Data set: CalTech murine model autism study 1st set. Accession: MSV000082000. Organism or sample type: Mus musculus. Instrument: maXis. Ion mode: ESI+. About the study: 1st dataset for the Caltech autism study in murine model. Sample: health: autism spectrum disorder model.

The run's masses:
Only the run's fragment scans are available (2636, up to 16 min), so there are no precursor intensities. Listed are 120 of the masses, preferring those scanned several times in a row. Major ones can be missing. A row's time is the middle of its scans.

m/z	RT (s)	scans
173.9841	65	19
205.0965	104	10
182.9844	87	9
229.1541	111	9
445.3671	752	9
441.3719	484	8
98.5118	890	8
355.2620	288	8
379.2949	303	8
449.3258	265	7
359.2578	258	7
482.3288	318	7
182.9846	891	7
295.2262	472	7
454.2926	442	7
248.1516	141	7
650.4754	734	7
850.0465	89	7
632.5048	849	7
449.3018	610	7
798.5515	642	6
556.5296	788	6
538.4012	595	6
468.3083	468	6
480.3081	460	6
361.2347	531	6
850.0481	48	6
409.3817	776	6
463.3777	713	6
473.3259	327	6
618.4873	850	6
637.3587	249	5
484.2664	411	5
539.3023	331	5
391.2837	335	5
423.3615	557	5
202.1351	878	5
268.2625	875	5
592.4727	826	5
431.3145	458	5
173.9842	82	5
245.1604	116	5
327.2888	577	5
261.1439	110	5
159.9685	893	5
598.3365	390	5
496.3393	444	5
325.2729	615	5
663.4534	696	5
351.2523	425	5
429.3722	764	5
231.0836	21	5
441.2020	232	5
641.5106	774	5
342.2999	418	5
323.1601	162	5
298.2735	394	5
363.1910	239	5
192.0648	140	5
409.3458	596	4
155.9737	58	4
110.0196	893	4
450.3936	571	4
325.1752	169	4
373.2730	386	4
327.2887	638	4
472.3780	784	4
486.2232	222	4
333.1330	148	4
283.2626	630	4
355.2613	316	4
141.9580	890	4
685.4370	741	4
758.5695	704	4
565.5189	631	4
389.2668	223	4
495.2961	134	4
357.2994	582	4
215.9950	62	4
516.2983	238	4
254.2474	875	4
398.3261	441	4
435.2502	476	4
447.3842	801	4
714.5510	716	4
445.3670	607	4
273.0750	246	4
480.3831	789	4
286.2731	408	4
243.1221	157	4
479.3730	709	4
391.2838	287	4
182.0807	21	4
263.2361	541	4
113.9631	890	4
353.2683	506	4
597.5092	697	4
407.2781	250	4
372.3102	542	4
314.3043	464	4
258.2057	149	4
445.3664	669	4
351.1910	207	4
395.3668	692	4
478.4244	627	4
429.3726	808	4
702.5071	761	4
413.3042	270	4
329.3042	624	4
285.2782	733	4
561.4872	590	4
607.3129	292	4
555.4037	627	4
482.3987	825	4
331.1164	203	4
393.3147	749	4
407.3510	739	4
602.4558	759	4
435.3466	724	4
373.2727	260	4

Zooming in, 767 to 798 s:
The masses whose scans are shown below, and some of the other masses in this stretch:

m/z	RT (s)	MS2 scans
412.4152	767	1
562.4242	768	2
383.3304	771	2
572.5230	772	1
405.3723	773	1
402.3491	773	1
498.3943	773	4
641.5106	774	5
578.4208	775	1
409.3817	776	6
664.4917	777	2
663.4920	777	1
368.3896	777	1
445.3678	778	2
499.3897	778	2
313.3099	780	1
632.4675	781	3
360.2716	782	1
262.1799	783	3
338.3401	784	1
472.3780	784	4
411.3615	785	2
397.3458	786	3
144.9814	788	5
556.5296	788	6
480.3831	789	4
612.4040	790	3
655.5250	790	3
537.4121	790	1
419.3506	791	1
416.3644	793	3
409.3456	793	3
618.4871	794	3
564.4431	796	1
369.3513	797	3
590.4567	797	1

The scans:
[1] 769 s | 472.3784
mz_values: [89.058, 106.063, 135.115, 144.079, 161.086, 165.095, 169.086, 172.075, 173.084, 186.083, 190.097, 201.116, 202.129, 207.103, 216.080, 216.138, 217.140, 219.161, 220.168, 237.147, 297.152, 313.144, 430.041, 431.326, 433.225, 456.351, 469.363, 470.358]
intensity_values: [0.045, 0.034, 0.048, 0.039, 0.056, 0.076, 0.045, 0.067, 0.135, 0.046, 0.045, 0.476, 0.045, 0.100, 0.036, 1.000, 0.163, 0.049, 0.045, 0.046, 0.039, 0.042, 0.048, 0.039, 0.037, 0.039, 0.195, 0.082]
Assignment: Best ion formula, uncertain: C30H50NO3+.
Peak formulas, by exact mass:
m/z 237.147 C14H21O3+
m/z 216.138 C14H18NO+
m/z 172.075 C11H10NO+
m/z 169.086 C9H13O3+

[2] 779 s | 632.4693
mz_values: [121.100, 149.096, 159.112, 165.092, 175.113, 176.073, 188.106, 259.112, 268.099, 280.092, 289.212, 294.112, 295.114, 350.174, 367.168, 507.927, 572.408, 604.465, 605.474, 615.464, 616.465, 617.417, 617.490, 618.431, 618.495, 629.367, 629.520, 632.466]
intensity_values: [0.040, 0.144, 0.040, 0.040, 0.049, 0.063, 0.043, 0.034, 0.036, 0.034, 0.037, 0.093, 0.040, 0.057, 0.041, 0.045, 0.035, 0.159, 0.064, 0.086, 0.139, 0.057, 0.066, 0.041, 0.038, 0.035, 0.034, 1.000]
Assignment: By mass alone: 159.112 C7H15N2O2+, 149.096 C10H13O+. No formula scored well. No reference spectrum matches.

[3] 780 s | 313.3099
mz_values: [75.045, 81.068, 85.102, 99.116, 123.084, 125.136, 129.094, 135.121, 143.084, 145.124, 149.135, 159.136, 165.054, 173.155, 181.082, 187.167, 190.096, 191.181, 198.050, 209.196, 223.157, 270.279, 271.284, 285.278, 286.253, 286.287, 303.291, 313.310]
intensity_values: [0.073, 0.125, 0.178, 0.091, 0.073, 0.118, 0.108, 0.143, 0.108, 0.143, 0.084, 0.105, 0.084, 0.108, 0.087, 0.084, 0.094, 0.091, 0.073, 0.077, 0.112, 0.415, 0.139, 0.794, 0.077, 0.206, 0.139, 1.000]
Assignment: [M+H]+ of C20H40O2; a weak lead is ethyl stearate, CCCCCCCCCCCCCCCCCC(=O)OCC or something close to it.

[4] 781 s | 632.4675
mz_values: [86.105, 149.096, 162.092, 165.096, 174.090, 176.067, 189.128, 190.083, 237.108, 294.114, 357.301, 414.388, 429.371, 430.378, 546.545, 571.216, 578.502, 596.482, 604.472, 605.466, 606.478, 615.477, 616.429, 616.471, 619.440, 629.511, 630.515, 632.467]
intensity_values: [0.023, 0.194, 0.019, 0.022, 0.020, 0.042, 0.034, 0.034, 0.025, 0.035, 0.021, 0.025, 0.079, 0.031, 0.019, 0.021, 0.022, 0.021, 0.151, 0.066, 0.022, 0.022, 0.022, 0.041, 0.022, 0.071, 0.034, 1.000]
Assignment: Mass differences fit CO to 604.472. By mass alone: 149.096 C10H13O+. No formula scored well. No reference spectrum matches.

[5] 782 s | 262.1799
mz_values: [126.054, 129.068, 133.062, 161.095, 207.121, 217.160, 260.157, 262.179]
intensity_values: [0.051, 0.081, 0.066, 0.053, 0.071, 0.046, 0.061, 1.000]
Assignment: Best ion formula, uncertain: C16H24NO2+.

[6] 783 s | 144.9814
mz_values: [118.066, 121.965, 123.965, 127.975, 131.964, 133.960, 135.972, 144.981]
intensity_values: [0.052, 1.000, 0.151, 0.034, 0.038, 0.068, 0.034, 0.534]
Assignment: Reads as inorganic or metal-containing ion.

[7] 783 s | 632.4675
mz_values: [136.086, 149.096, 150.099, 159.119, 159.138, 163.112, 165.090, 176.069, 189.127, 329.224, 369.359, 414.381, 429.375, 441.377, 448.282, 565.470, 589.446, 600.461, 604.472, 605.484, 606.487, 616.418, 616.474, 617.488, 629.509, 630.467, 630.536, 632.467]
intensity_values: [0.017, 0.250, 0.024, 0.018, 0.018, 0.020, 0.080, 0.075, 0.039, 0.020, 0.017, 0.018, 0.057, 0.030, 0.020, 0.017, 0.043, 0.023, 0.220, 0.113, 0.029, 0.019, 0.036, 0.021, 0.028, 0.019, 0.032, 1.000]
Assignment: Mass differences fit CO to 604.472. By mass alone: 159.138 C9H19O2+, 149.096 C10H13O+, 136.086 C7H10N3+. No formula scored well. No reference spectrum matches.

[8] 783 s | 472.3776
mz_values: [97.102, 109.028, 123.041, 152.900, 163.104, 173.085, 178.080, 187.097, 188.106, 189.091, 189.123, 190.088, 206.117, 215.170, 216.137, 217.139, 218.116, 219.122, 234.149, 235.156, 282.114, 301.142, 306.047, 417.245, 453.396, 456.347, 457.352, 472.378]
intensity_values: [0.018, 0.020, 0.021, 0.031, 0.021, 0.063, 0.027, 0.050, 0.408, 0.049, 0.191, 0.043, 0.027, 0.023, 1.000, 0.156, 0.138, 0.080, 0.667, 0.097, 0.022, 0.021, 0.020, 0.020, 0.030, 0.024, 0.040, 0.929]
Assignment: Best ion formula, uncertain: C30H50NO3+.
Peak formulas, by exact mass:
m/z 472.378 precursor
m/z 234.149 C14H20NO2+
m/z 218.116 C13H16NO2+
m/z 216.137 C14H18NO+
m/z 189.091 C12H13O2+
m/z 188.106 C12H14NO+

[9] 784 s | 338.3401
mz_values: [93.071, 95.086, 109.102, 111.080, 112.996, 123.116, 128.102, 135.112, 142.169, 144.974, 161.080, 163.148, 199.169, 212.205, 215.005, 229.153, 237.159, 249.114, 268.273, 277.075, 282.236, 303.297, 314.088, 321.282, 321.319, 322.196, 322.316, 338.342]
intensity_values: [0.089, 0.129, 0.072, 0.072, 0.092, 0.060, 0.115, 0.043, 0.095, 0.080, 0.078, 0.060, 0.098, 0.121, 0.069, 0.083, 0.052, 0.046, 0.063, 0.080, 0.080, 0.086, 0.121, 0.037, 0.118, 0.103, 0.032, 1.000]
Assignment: Best ion formula, uncertain: C22H44NO+. A better scan would help confirm this.

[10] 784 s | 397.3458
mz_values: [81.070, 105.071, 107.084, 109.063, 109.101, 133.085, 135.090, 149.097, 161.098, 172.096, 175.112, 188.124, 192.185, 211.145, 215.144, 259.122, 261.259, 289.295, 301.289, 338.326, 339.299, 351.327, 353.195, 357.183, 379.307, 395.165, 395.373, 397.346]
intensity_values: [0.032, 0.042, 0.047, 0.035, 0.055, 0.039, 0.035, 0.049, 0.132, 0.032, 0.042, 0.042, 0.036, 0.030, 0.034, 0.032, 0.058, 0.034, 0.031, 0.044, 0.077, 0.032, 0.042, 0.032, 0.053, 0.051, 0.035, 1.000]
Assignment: Best ion formula, uncertain: C28H45O+. A better scan would help confirm this.

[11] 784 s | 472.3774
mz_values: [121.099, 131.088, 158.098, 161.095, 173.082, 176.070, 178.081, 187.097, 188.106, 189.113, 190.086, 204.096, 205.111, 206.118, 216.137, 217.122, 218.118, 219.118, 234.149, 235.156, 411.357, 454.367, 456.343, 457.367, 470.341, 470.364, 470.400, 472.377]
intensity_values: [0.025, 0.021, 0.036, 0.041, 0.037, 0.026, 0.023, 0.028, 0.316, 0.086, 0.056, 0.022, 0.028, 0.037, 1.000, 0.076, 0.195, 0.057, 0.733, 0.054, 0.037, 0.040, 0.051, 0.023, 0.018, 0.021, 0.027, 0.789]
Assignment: Best ion formula, uncertain: C30H50NO3+.
Peak formulas, by exact mass:
m/z 472.377 precursor
m/z 454.367 C30H48NO2+
m/z 234.149 C14H20NO2+
m/z 218.118 C13H16NO2+
m/z 217.122 C14H17O2+
m/z 216.137 C14H18NO+
m/z 190.086 C11H12NO2+
m/z 188.106 C12H14NO+
m/z 161.095 C11H13O+

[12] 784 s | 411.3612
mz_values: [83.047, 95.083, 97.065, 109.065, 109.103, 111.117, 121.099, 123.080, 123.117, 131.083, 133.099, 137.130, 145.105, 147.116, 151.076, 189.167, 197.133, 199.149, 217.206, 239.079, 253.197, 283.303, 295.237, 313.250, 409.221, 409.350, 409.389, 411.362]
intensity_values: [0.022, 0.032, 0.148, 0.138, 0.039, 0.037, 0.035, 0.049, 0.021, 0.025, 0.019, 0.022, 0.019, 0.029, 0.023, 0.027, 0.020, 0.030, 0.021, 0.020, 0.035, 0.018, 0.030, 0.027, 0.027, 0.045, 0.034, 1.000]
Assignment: Best ion formula, uncertain: C29H47O+.

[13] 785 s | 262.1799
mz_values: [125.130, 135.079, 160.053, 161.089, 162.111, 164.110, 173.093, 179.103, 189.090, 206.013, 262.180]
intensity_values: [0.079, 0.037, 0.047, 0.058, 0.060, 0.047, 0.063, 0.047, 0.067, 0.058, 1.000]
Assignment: Best ion formula, uncertain: C16H24NO2+.

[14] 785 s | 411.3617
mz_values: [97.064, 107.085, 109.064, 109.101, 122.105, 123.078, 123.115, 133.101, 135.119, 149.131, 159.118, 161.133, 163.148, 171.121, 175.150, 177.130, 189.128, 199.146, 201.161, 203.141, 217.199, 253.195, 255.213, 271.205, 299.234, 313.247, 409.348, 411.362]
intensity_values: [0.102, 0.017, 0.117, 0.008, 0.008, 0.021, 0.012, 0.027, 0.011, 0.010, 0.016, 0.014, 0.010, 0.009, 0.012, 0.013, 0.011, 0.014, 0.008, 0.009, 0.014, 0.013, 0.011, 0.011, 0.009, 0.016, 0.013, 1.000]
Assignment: Best ion formula, uncertain: C29H47O+. Likely class: Steroids and steroid derivatives.
Peak formulas, by exact mass:
m/z 411.362 precursor
m/z 271.205 C19H27O+
m/z 253.195 C19H25+
m/z 203.141 C14H19O+
m/z 163.148 C12H19+
m/z 133.101 C10H13+
m/z 109.101 C8H13+
m/z 109.064 C7H9O+
m/z 107.085 C8H11+
m/z 97.064 C6H9O+
Chance of each structure for C29H46O [M+H]+:
Stigmasta-4,22-dien-3-one, CCC(C=CC(C)C1CCC2C3CCC4=CC(=O)CCC4(C)C3CCC12C)C(C)C, p=0.14
CC(C)=C(C)CCC(C)C1CCC2C3C(C)CC4=CC(=O)CCC4(C)C3CCC12C, p=0.11
C=C(C)C(C)(C)CCC(C)C1CCC2C3CCC4=CC(=O)CCC4(C)C3CCC12C, p=0.06
C=C(CCC(C)C1CCC2C3CCC4=CC(=O)CCC4(C)C3CCC12C)C(C)(C)C, p=0.04
other, p=0.65

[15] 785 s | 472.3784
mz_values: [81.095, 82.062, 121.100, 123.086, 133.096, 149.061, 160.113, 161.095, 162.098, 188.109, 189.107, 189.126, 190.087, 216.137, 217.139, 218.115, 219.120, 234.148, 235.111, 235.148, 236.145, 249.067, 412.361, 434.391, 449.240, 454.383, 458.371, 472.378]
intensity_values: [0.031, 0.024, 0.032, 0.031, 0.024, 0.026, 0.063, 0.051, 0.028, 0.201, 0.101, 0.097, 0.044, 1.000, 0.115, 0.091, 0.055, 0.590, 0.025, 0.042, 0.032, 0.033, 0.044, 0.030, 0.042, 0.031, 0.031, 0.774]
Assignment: Best ion formula, uncertain: C30H50NO3+.
Peak formulas, by exact mass:
m/z 472.378 precursor
m/z 235.148 C18H19+
m/z 234.148 C14H20NO2+
m/z 216.137 C14H18NO+
m/z 189.126 C13H17O+
m/z 161.095 C11H13O+

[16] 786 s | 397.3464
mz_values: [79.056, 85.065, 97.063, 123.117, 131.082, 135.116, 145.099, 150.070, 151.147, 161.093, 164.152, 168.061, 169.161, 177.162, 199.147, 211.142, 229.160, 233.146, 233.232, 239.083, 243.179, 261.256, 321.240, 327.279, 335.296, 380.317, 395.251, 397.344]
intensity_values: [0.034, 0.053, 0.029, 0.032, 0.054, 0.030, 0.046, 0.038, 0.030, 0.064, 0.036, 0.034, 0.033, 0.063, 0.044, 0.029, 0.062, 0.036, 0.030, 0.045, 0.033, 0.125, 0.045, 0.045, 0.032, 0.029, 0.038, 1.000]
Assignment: Best ion formula, uncertain: C28H45O+.

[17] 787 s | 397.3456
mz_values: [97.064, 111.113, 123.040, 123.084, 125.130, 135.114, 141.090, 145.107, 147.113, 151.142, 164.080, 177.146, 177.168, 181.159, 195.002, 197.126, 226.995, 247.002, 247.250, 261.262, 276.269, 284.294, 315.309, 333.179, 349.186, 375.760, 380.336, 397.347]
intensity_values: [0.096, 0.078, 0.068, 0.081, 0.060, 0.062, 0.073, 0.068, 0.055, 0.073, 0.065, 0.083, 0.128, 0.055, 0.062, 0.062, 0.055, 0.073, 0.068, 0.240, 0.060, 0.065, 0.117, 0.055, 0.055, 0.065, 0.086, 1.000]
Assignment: Best ion formula, uncertain: C28H45O+. A better scan would help confirm this.

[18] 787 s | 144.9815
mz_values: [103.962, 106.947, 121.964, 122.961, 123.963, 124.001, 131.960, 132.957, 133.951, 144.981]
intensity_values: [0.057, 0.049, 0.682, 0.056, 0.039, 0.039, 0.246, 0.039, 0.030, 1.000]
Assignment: Reads as inorganic or metal-containing ion.

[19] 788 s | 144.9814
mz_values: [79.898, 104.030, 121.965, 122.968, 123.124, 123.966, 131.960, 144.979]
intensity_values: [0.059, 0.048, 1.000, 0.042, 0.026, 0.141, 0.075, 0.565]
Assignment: Reads as inorganic or metal-containing ion.

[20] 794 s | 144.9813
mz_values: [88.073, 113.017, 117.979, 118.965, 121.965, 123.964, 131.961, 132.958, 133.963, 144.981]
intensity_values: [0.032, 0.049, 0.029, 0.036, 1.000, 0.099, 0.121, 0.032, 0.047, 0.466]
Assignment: Reads as inorganic or metal-containing ion.

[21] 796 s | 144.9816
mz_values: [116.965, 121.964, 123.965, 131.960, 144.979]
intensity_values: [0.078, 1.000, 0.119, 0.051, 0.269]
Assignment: Reads as inorganic or metal-containing ion.

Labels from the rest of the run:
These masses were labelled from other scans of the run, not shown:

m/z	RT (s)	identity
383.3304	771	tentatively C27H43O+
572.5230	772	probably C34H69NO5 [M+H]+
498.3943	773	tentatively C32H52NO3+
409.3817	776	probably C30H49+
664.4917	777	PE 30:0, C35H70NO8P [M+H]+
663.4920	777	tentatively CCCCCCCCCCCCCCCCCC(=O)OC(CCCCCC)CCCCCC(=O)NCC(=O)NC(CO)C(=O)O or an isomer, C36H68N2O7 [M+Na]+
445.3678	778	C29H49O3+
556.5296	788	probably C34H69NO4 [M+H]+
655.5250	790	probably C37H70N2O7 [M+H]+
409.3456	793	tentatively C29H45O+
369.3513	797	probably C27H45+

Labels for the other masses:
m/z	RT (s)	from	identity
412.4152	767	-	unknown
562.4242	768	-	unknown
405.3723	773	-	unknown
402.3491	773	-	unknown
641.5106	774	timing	probably [M+H]+ of the molecule that gives 663.4920 (C36H68N2O7)
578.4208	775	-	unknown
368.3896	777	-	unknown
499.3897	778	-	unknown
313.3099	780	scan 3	tentatively ethyl stearate or an isomer, C20H40O2 [M+H]+
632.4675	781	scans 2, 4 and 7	unknown
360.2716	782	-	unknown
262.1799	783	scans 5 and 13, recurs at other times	tentatively C16H24NO2+ (perhaps background, or a peak's tail)
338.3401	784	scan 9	tentatively C22H44NO+
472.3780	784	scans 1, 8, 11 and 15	tentatively C30H50NO3+
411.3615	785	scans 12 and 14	tentatively C29H47O+
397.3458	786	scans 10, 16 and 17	tentatively C28H45O+
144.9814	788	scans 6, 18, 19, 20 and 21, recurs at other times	probably an inorganic or metal-containing ion (perhaps background, or a peak's tail)
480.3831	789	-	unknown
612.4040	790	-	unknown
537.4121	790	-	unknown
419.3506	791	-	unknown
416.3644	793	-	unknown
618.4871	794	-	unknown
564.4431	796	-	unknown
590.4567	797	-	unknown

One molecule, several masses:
- At 777 s, 2 masses probably come from one molecule, tentatively CCCCCCCCCCCCCCCCCC(=O)OC(CCCCCC)CCCCCC(=O)NCC(=O)NC(CO)C(=O)O or an isomer (C36H68N2O7): 663.4920 [M+Na]+ and 641.5106 [M+H]+.